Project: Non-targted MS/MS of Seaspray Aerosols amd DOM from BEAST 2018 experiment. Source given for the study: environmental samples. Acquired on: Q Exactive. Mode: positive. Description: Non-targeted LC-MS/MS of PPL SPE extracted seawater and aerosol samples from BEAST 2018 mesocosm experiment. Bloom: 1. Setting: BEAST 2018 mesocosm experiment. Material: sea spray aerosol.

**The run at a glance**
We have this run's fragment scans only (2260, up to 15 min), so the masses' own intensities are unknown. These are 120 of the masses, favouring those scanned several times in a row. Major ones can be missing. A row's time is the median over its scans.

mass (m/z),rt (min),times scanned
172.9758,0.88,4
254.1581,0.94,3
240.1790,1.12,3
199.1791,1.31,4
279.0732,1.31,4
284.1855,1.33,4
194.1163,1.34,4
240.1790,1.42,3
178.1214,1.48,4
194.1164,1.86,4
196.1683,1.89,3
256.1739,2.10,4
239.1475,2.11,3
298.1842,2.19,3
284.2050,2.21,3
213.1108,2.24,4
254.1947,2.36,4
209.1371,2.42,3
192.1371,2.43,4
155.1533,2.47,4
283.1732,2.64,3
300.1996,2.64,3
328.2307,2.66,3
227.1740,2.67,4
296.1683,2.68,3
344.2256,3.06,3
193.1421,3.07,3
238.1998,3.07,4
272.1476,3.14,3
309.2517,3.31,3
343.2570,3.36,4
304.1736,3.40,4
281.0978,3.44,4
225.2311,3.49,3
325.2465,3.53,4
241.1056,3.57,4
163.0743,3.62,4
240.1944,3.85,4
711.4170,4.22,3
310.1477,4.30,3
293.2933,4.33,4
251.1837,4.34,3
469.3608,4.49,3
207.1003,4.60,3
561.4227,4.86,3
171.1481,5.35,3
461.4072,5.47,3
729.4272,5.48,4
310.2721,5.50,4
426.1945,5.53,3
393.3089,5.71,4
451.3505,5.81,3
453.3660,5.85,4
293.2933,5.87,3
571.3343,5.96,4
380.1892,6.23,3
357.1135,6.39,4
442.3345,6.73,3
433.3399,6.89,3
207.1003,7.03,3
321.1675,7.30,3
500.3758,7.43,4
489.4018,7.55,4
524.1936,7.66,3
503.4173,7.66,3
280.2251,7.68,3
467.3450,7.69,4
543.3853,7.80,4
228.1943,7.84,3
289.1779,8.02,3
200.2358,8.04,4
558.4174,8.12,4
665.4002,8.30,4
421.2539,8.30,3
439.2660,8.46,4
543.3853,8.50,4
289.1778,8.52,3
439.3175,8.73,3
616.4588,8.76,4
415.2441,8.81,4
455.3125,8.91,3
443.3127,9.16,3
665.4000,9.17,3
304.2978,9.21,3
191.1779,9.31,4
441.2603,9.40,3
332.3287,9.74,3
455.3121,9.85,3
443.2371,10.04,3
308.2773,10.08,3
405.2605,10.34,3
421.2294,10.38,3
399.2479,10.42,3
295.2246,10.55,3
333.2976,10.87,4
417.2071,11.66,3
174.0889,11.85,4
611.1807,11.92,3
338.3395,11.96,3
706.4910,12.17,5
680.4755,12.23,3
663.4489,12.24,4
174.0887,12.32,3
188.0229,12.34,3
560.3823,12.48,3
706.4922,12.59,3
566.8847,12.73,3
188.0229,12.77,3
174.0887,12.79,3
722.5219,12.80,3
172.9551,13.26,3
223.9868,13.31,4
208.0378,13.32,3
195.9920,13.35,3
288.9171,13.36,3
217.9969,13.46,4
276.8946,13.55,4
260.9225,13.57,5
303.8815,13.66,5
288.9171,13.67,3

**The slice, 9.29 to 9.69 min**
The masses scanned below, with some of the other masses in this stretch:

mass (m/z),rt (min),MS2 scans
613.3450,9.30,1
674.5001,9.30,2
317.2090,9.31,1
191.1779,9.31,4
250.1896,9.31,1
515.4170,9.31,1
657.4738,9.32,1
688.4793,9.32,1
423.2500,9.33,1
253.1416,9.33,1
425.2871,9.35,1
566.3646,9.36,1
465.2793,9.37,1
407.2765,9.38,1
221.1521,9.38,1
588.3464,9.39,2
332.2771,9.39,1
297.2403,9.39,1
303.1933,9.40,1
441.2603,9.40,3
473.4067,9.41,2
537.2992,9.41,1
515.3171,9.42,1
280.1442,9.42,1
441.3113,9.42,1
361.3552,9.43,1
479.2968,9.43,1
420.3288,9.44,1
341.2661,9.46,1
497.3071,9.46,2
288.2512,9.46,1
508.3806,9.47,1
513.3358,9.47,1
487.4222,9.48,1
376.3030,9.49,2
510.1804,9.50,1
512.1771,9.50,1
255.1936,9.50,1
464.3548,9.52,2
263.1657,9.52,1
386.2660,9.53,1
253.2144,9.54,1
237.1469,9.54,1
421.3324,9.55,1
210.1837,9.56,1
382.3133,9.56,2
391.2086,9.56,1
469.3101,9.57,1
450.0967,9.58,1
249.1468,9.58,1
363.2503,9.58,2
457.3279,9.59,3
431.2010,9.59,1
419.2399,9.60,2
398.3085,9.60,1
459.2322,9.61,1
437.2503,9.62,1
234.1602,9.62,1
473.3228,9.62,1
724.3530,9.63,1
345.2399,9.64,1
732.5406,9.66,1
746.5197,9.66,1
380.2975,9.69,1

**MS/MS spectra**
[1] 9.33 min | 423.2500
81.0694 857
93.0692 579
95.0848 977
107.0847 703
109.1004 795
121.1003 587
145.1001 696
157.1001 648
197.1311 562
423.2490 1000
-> Ion formula C27H35O4+; adduct and structure open. Another ion of the same compound would help confirm this.
Annotated peaks: 81.0694 C6H9+ | 93.0692 C7H9+ | 95.0848 C7H11+ | 107.0847 C8H11+ | 109.1004 C8H13+ | 121.1003 C9H13+ | 145.1001 C11H13+ | 157.1001 C12H13+ | 197.1311 C15H17+ | 423.2490 precursor

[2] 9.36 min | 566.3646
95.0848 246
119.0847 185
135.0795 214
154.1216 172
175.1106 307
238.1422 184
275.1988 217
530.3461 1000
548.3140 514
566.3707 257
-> Ion formula C31H52NO8+; adduct and structure open.
Annotated peaks: 95.0848 C7H11+ | 119.0847 C9H11+ | 135.0795 C9H11O+ | 154.1216 C9H16NO+ | 175.1106 C12H15O+ | 238.1422 C13H20NO3+ | 275.1988 C18H27O2+ | 566.3707 precursor

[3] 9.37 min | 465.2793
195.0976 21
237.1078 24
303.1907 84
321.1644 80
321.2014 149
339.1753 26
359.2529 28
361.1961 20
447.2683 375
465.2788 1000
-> C24H42NaO7+; most likely C24H42O7 as [M+Na]+. No structure assigned.
Annotated peaks: 195.0976 C9H16NaO3+ | 237.1078 C11H18NaO4+ | 303.1907 C17H28NaO3+ | 321.1644 C16H26NaO5+ | 321.2014 C17H30NaO4+ | 339.1753 C16H28NaO6+ | 359.2529 C21H36NaO3+ | 361.1961 C19H30NaO5+ | 447.2683 C24H40NaO6+ (H2O lost) | 465.2788 precursor

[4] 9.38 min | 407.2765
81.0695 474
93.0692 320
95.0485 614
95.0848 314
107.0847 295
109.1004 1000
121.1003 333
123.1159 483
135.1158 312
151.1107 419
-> Ion formula C24H39O5+; adduct and structure open.
Annotated peaks: 81.0695 C6H9+ | 93.0692 C7H9+ | 95.0485 C6H7O+ | 95.0848 C7H11+ | 107.0847 C8H11+ | 109.1004 C8H13+ | 121.1003 C9H13+ | 123.1159 C9H15+ | 135.1158 C10H15+ | 151.1107 C10H15O+

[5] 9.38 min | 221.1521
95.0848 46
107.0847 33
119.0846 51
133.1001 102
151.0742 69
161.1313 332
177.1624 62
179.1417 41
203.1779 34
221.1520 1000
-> Ion formula C14H21O2+; adduct and structure open.
Annotated peaks: 95.0848 C7H11+ | 107.0847 C8H11+ | 119.0846 C9H11+ | 133.1001 C10H13+ (C4H8O2 lost) | 151.0742 C9H11O2+ (C5H10 lost) | 161.1313 C12H17+ (C2H4O2 lost) | 177.1624 C13H21+ (CO2 lost) | 179.1417 C12H19O+ (C2H2O lost) | 221.1520 precursor

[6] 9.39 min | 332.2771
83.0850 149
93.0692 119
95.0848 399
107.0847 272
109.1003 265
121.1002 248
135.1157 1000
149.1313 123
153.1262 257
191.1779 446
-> C18H38NO4+; most likely C18H34O4 as [M+NH4]+. No structure assigned.
Ranked candidates for C18H34O4 [M+NH4]+: CC(C)CC(C)(C#CC(C)(CC(C)C)OCCO)OCCO, p=0.29 | not listed, p=0.71
Annotated peaks: 83.0850 C6H11+ | 93.0692 C7H9+ | 95.0848 C7H11+ | 107.0847 C8H11+ | 109.1003 C8H13+ | 121.1002 C9H13+ | 135.1157 C10H15+ | 149.1313 C11H17+ | 153.1262 C10H17O+

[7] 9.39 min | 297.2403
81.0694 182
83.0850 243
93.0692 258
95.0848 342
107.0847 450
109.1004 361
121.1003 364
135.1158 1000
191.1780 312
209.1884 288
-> Comes out with scan 6, and the two masses fit one molecule, C18H34O4, as [M+NH4]+ there and [M+H-H2O]+ here. That would make the ion C18H33O3+.
Annotated peaks: 81.0694 C6H9+ | 83.0850 C6H11+ | 93.0692 C7H9+ | 95.0848 C7H11+ | 107.0847 C8H11+ | 109.1004 C8H13+ | 121.1003 C9H13+ | 135.1158 C10H15+ | 191.1780 C14H23+ | 209.1884 C14H25O+ (C4H8O2 lost)

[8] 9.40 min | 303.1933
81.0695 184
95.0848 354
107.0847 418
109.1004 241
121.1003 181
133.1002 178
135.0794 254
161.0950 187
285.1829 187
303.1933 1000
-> Ion formula C19H27O3+; adduct and structure open.
Annotated peaks: 81.0695 C6H9+ | 95.0848 C7H11+ | 107.0847 C8H11+ | 109.1004 C8H13+ | 121.1003 C9H13+ | 133.1002 C10H13+ | 135.0794 C9H11O+ | 161.0950 C11H13O+ | 285.1829 C19H25O2+ (H2O lost) | 303.1933 precursor

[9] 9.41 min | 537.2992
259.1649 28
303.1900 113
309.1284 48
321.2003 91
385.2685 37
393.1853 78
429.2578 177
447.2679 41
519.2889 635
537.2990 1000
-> C27H46NaO9+; most likely C27H46O9 as [M+Na]+. No structure assigned.
Annotated peaks: 259.1649 C15H24NaO2+ | 303.1900 C17H28NaO3+ | 309.1284 C14H22NaO6+ | 321.2003 C17H30NaO4+ | 385.2685 C23H38NaO3+ | 393.1853 C19H30NaO7+ | 429.2578 C24H38NaO5+ | 447.2679 C24H40NaO6+ (C3H6O3 lost) | 519.2889 C27H44NaO8+ (H2O lost) | 537.2990 precursor

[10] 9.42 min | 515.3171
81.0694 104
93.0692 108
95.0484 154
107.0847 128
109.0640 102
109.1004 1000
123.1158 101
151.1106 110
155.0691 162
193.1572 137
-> Elutes with scan 9, and together they fit one molecule, C27H46O9, as [M+Na]+ there and [M+H]+ here. Without that clue: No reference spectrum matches. Ranked ion formulas (unconfirmed): C27H47O9+ 0.66. Under C27H47O9+: fragments: 193.1572 C13H21O+, 155.0691 C8H11O3+, 151.1106 C10H15O+, 123.1158 C9H15+, 109.1004 C8H13+, 109.0640 C7H9O+, 107.0847 C8H11+, 95.0484 C6H7O+, 93.0692 C7H9+, 81.0694 C6H9+.

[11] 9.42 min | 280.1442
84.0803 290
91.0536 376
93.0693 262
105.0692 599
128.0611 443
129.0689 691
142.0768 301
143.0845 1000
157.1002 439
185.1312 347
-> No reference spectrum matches. Ranked ion formulas (unconfirmed): C16H23ClNO+ 0.28. By mass alone: 157.1002 C12H13+, 143.0845 C11H11+, 129.0689 C10H9+, 105.0692 C8H9+, 93.0693 C7H9+, 91.0536 C7H7+, 84.0803 C5H10N+. Possible markers: 91.0536 (benzyl or tropylium), 84.0803 (lysine or pipecolate immonium).

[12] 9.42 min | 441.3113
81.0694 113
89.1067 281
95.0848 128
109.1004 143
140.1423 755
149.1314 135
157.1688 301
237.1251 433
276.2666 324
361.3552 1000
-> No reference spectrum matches. Ranked ion formulas (unconfirmed): C24H45N2O3S+ 0.78. Top candidate: [M+H]+ of C24H44N2O3S. Under C24H45N2O3S+: assigned ions: 361.3552 C24H45N2+, 276.2666 C19H34N+, 157.1688 C9H21N2+, 149.1314 C11H17+, 140.1423 C9H18N+, 109.1004 C8H13+, 95.0848 C7H11+, 89.1067 C4H13N2+, 81.0694 C6H9+. Losses from the precursor: SO3 to 361.3552.

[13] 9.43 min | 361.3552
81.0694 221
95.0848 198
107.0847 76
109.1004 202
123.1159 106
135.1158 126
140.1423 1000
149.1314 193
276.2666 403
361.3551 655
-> C24H45N2+; most likely C24H44N2 as [M+H]+. No structure assigned.
Annotated peaks: 81.0694 C6H9+ | 95.0848 C7H11+ | 107.0847 C8H11+ | 109.1004 C8H13+ | 123.1159 C9H15+ | 135.1158 C10H15+ | 140.1423 C9H18N+ | 149.1314 C11H17+ | 276.2666 C19H34N+ (C5H11N lost) | 361.3551 precursor

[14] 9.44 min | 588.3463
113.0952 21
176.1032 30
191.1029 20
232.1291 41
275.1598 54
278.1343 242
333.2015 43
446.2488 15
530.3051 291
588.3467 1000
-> C31H51NNaO8+; most likely C31H51NO8 as [M+Na]+. No structure assigned. Class: Prenol lipids.
Ranked candidates for C31H51NO8 [M+Na]+: CCNC(=O)OC1C=CC(C)C(C(C)=CC=CC(C)CC2OC2C(C)C(O)CC)OC(=O)CC(O)CCC1(C)O, p=0.07 | CCC(O)C(C)C1OC1CC(C)C=CC=C(C)C1OC(=O)CC(O)CCC(C)(O)C(OC(=O)N(C)C)C=CC1C, p=0.06 | CCC(O)C(C)C1OC1CC(C)(O)C=CC=C(C)C1C(C)C=CC(OC(C)=O)C(C)(O)CCC(O)CC(=O)N1C, p=0.04 | not listed, p=0.83
Annotated peaks: 113.0952 C7H13O+ | 176.1032 C9H15NNaO+ | 191.1029 C10H16NaO2+ | 232.1291 C12H19NNaO2+ | 275.1598 C15H24NaO3+ | 278.1343 C13H21NNaO4+ | 333.2015 C18H30NaO4+ | 446.2488 C23H37NNaO6+ | 530.3051 C28H45NNaO7+ (C3H6O lost) | 588.3467 precursor

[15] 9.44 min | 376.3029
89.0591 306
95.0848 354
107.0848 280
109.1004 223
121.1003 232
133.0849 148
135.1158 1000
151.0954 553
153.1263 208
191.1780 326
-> C20H42NO5+; most likely C20H38O5 as [M+NH4]+. No structure assigned.
Annotated peaks: 95.0848 C7H11+ | 107.0848 C8H11+ | 109.1004 C8H13+ | 121.1003 C9H13+ | 135.1158 C10H15+ | 151.0954 C6H15O4+ | 153.1263 C10H17O+ | 191.1780 C14H23+

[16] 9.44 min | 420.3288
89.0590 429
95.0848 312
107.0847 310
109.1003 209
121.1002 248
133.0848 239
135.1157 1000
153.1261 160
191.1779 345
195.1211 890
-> C22H46NO6+; most likely C22H42O6 as [M+NH4]+. No structure assigned.
Annotated peaks: 95.0848 C7H11+ | 107.0847 C8H11+ | 109.1003 C8H13+ | 121.1002 C9H13+ | 135.1157 C10H15+ | 153.1261 C10H17O+ | 191.1779 C14H23+ | 195.1211 C8H19O5+

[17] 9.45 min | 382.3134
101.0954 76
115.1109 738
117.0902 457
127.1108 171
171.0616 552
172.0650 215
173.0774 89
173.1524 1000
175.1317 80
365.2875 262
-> C19H44NO6+; most likely C19H40O6 as [M+NH4]+. No structure assigned. Class: Organooxygen compounds.
Annotated peaks: 101.0954 C6H13O+ | 115.1109 C7H15O+ | 117.0902 C6H13O2+ | 127.1108 C8H15O+ | 173.1524 C10H21O2+ | 175.1317 C9H19O3+ | 365.2875 C19H41O6+ (NH3 lost)

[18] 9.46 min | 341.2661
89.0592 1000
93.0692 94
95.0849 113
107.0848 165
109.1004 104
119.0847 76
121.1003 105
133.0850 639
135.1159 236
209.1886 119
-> Elutes with scan 15, and the two masses fit one molecule, C20H38O5, as [M+NH4]+ there and [M+H-H2O]+ here. Without that clue: Tentatively 3-[(Z)-tetradec-9-enoyl]oxyhexanoic acid, CCCCC=CCCCCCCCC(=O)OC(CCC)CC(=O)O or a related isomer (C20H36O4, [M+H]+).
Ranked candidates for C20H36O4 [M+H]+: 3-[(Z)-tetradec-9-enoyl]oxyhexanoic acid, CCCCC=CCCCCCCCC(=O)OC(CCC)CC(=O)O, p=0.20 | not listed, p=0.80
Annotated peaks: 93.0692 C7H9+ | 95.0849 C7H11+ | 107.0848 C8H11+ | 109.1004 C8H13+ | 119.0847 C9H11+ | 121.1003 C9H13+ | 135.1159 C10H15+ | 209.1886 C14H25O+

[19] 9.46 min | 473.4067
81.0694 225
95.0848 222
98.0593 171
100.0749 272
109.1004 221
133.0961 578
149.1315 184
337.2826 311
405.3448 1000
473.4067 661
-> C30H53N2O2+; most likely C30H52N2O2 as [M+H]+. No structure assigned.
Annotated peaks: 81.0694 C6H9+ | 95.0848 C7H11+ | 98.0593 C5H8NO+ | 100.0749 C5H10NO+ | 109.1004 C8H13+ | 133.0961 C5H13N2O2+ | 149.1315 C11H17+ | 337.2826 C20H37N2O2+ | 405.3448 C25H45N2O2+ (C5H8 lost) | 473.4067 precursor

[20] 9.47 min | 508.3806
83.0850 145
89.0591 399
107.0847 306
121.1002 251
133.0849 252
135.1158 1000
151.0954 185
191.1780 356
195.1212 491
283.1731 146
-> C26H54NO8+; most likely C26H50O8 as [M+NH4]+. No structure assigned.
Annotated peaks: 83.0850 C6H11+ | 89.0591 C4H9O2+ | 107.0847 C8H11+ | 121.1002 C9H13+ | 133.0849 C6H13O3+ | 135.1158 C10H15+ | 151.0954 C6H15O4+ | 191.1780 C14H23+ | 195.1212 C8H19O5+ | 283.1731 C12H27O7+

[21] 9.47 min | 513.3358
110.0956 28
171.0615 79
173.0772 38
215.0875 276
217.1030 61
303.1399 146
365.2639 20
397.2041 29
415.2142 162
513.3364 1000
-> Comes out with scan 20, and together they fit one molecule, C26H50O8, as [M+NH4]+ there and [M+Na]+ here. The ion is then C26H50NaO8+.
Annotated peaks: 171.0615 C6H12NaO4+ | 173.0772 C6H14NaO4+ | 215.0875 C8H16NaO5+ | 217.1030 C8H18NaO5+ | 303.1399 C12H24NaO7+ | 365.2639 C20H38NaO4+ | 513.3364 precursor

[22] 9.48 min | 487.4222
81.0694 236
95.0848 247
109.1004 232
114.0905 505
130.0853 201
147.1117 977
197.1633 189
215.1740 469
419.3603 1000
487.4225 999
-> Ion formula probably C31H55N2O2+.
Annotated peaks: 81.0694 C6H9+ | 95.0848 C7H11+ | 109.1004 C8H13+ | 114.0905 C6H12NO+ | 130.0853 C6H12NO2+ | 147.1117 C6H15N2O2+ | 197.1633 C11H21N2O+ | 215.1740 C11H23N2O2+ | 419.3603 C26H47N2O2+ (C5H8 lost) | 487.4225 precursor

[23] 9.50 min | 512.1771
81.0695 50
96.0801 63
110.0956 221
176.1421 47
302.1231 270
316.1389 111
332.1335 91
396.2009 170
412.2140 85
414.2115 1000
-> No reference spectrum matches. No confident formula. By mass alone: 110.0956 C7H12N+, 96.0801 C6H10N+, 81.0695 C6H9+.

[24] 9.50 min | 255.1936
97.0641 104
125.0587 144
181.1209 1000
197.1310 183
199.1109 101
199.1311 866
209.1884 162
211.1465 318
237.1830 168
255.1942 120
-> C15H27O3+; most likely C15H26O3 as [M+H]+. No structure assigned.
Annotated peaks: 97.0641 C6H9O+ | 125.0587 C7H9O2+ | 181.1209 C11H17O2+ (C4H10O lost) | 199.1311 C11H19O3+ (C4H8 lost) | 209.1884 C14H25O+ (CH2O2 lost) | 237.1830 C15H25O2+ (H2O lost) | 255.1942 precursor

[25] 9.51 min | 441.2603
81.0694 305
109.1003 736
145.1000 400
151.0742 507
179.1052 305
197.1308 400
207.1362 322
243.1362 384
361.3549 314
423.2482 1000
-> Ion formula probably C27H37O5+.
Annotated peaks: 81.0694 C6H9+ | 109.1003 C8H13+ | 145.1000 C11H13+ | 151.0742 C9H11O2+ | 179.1052 C11H15O2+ | 197.1308 C15H17+ | 207.1362 C13H19O2+ | 243.1362 C16H19O2+

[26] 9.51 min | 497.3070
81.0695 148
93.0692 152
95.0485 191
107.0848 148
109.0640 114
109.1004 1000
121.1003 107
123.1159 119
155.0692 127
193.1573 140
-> C27H45O8+; most likely C27H44O8 as [M+H]+. No structure assigned.
Annotated peaks: 81.0695 C6H9+ | 93.0692 C7H9+ | 95.0485 C6H7O+ | 107.0848 C8H11+ | 109.0640 C7H9O+ | 109.1004 C8H13+ | 121.1003 C9H13+ | 123.1159 C9H15+ | 155.0692 C8H11O3+ | 193.1573 C13H21O+

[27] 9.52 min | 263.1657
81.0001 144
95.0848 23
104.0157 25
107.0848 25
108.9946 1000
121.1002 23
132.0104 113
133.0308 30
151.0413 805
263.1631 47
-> Level 4: C13H26O3S | [M+H]+.
Annotated peaks: 81.0001 CH5O2S+ | 108.9946 C2H5O3S+ | 151.0413 C5H11O3S+ | 263.1631 precursor

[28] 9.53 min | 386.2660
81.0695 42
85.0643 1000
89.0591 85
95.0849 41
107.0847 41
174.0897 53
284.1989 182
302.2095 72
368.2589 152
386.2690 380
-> C24H36NO3+; most likely C24H35NO3 as [M+H]+. No structure assigned.
Annotated peaks: 81.0695 C6H9+ | 85.0643 C5H9O+ | 95.0849 C7H11+ | 107.0847 C8H11+ | 174.0897 C11H12NO+ | 284.1989 C19H26NO+ | 302.2095 C19H28NO2+ (C5H8O lost) | 386.2690 precursor

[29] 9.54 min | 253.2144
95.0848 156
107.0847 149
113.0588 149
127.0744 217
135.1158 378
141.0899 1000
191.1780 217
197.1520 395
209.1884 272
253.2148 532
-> Ion formula C16H29O2+; adduct and structure open.
Annotated peaks: 95.0848 C7H11+ | 107.0847 C8H11+ | 113.0588 C6H9O2+ | 127.0744 C7H11O2+ | 135.1158 C10H15+ | 141.0899 C8H13O2+ | 191.1780 C14H23+ (C2H6O2 lost) | 197.1520 C12H21O2+ (C4H8 lost) | 209.1884 C14H25O+ (C2H4O lost) | 253.2148 precursor

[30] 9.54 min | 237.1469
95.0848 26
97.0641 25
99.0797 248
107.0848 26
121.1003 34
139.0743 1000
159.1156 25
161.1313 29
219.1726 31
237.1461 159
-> Ion formula C14H21O3+; adduct and structure open.
Annotated peaks: 99.0797 C6H11O+ | 139.0743 C8H11O2+ (C6H10O lost) | 237.1461 precursor

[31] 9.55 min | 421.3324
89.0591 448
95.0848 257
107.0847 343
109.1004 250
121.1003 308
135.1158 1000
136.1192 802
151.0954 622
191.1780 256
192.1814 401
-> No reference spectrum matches. No confident formula. By mass alone: 151.0954 C6H15O4+, 135.1158 C10H15+, 121.1003 C9H13+, 109.1004 C8H13+, 107.0847 C8H11+, 95.0848 C7H11+, 89.0591 C4H9O2+. Possible markers: 89.0591 (polyethylene glycol unit).

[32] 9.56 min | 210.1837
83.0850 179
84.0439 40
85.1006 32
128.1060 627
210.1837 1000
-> Ion formula C13H24NO+; adduct and structure open.
Ranked candidates for C13H23NO [M+H]+: N,N-dicyclohexylformamide, O=CN(C1CCCCC1)C1CCCCC1, p=0.22 | N-cyclohexylcyclohexanecarboxamide, O=C(NC1CCCCC1)C1CCCCC1, p=0.05 | not listed, p=0.73
Annotated peaks: 83.0850 C6H11+ | 84.0439 C4H6NO+ | 85.1006 C6H13+ | 128.1060 C7H14NO+ (C6H10 lost) | 210.1837 precursor

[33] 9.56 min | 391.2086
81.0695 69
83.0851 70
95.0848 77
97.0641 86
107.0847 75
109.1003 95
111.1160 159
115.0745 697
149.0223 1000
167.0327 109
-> Ion formula C22H31O6+; adduct and structure open.
Annotated peaks: 81.0695 C6H9+ | 83.0851 C6H11+ | 95.0848 C7H11+ | 97.0641 C6H9O+ | 107.0847 C8H11+ | 109.1003 C8H13+ | 111.1160 C8H15+ | 115.0745 C6H11O2+ | 149.0223 C8H5O3+ | 167.0327 C8H7O4+

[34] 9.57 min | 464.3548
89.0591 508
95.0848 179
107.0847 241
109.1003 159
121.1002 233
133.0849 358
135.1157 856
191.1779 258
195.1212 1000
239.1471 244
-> C24H50NO7+; most likely C24H46O7 as [M+NH4]+. No structure assigned.
Annotated peaks: 95.0848 C7H11+ | 107.0847 C8H11+ | 109.1003 C8H13+ | 121.1002 C9H13+ | 135.1157 C10H15+ | 191.1779 C14H23+ | 195.1212 C8H19O5+ | 239.1471 C10H23O6+

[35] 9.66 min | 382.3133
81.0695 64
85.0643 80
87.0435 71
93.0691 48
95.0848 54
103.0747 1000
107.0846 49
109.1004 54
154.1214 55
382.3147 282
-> C19H44NO6+; most likely C19H40O6 as [M+NH4]+. No structure assigned. Class: Organooxygen compounds. A better scan would help confirm this.
Annotated peaks: 81.0695 C6H9+ | 85.0643 C5H9O+ | 87.0435 C4H7O2+ | 93.0691 C7H9+ | 95.0848 C7H11+ | 103.0747 C5H11O2+ | 107.0846 C8H11+ | 109.1004 C8H13+ | 154.1214 C9H16NO+ | 382.3147 precursor

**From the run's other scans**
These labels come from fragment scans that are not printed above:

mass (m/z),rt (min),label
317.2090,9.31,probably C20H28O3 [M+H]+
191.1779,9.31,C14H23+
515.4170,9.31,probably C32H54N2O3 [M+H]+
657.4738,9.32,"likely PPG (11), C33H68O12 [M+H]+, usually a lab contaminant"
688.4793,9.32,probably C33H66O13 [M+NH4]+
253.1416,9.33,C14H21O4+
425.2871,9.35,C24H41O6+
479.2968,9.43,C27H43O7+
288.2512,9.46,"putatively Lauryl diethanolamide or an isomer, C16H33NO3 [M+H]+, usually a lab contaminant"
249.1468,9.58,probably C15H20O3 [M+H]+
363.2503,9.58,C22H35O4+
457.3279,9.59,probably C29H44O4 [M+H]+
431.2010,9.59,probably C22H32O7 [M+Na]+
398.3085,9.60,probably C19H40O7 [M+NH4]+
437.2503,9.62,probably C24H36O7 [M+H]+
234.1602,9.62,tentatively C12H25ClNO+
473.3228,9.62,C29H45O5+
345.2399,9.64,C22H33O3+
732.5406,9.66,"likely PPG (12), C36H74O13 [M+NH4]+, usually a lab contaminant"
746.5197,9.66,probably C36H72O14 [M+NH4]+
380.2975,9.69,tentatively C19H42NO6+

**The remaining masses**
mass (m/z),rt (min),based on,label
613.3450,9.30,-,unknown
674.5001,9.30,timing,"probably [M+NH4]+ of the molecule that gives 657.4738 (likely PPG (11)), usually a lab contaminant"
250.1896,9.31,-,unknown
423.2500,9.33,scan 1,probably C27H35O4+
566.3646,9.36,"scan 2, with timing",probably [M+H]+ of the molecule that gives 588.3464 (C31H51NO8)
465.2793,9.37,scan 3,probably C24H42O7 [M+Na]+
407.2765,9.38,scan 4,C24H39O5+
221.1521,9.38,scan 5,C14H21O2+
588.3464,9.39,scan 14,probably C31H51NO8 [M+Na]+
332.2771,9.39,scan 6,"probably C18H34O4 [M+NH4]+, in a PEG-type series, so probably a contaminant"
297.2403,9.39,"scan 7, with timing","probably [M+H-H2O]+ of the molecule that gives 332.2771 (C18H34O4), in a PEG-type series, so probably a contaminant"
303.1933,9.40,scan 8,C19H27O3+
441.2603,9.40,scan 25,tentatively C27H37O5+
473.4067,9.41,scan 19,probably C30H52N2O2 [M+H]+
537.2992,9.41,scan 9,probably C27H46O9 [M+Na]+
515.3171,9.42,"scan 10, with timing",probably [M+H]+ of the molecule that gives 537.2992 (C27H46O9)
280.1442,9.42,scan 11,unknown
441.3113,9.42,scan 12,unknown
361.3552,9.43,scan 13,probably C24H44N2 [M+H]+
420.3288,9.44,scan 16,"probably C22H42O6 [M+NH4]+, in a PEG-type series, so probably a contaminant"
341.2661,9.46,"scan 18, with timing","tentatively 3-[(Z)-tetradec-9-enoyl]oxyhexanoic acid or an isomer, C20H36O4 [M+H]+, though it may just be [M+H-H2O]+ of the molecule that gives 376.3030 (C20H38O5)"
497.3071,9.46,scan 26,probably C27H44O8 [M+H]+
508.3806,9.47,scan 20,"probably C26H50O8 [M+NH4]+, in a PEG-type series, so probably a contaminant"
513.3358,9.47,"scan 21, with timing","probably [M+Na]+ of the molecule that gives 508.3806 (C26H50O8), in a PEG-type series, so probably a contaminant"
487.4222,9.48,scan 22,tentatively C31H55N2O2+
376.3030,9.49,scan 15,"probably C20H38O5 [M+NH4]+, in a PEG-type series, so probably a contaminant"
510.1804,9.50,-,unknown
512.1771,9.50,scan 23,unknown
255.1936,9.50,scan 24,probably C15H26O3 [M+H]+
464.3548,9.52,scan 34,"probably C24H46O7 [M+NH4]+, in a PEG-type series, so probably a contaminant"
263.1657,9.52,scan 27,probably C13H26O3S [M+H]+
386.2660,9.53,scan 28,probably C24H35NO3 [M+H]+
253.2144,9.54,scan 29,C16H29O2+
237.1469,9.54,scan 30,C14H21O3+
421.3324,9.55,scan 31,unknown
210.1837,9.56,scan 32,C13H24NO+
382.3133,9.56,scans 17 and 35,probably C19H40O6 [M+NH4]+
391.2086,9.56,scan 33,C22H31O6+
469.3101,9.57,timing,"probably [M+Na]+ of the molecule that gives 464.3548 (C24H46O7), in a PEG-type series, so probably a contaminant"
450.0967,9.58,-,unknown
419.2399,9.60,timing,probably [M+H-H2O]+ of the molecule that gives 437.2503 (C24H36O7)
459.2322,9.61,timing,probably [M+Na]+ of the molecule that gives 437.2503 (C24H36O7)
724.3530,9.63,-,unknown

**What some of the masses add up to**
- At 9.32 min, 2 masses probably come from one molecule, likely PPG (11) (C33H68O12), usually a lab contaminant: 657.4738 [M+H]+ and 674.5001 [M+NH4]+.
- At 9.39 min, 2 masses probably come from one molecule, C31H51NO8: 588.3464 [M+Na]+ and 566.3646 [M+H]+.
- At 9.39 min, 2 masses probably come from one molecule, C18H34O4, in a PEG-type series, so probably a contaminant: 332.2771 [M+NH4]+ and 297.2403 [M+H-H2O]+.
- At 9.41 min, 2 masses probably come from one molecule, C27H46O9: 537.2992 [M+Na]+ and 515.3171 [M+H]+.
- At 9.47 min, 2 masses probably come from one molecule, C26H50O8, in a PEG-type series, so probably a contaminant: 508.3806 [M+NH4]+ and 513.3358 [M+Na]+.
- At 9.52 min, 2 masses probably come from one molecule, C24H46O7, in a PEG-type series, so probably a contaminant: 464.3548 [M+NH4]+ and 469.3101 [M+Na]+.
- At 9.62 min, 3 masses probably come from one molecule, C24H36O7: 437.2503 [M+H]+, 459.2322 [M+Na]+ and 419.2399 [M+H-H2O]+.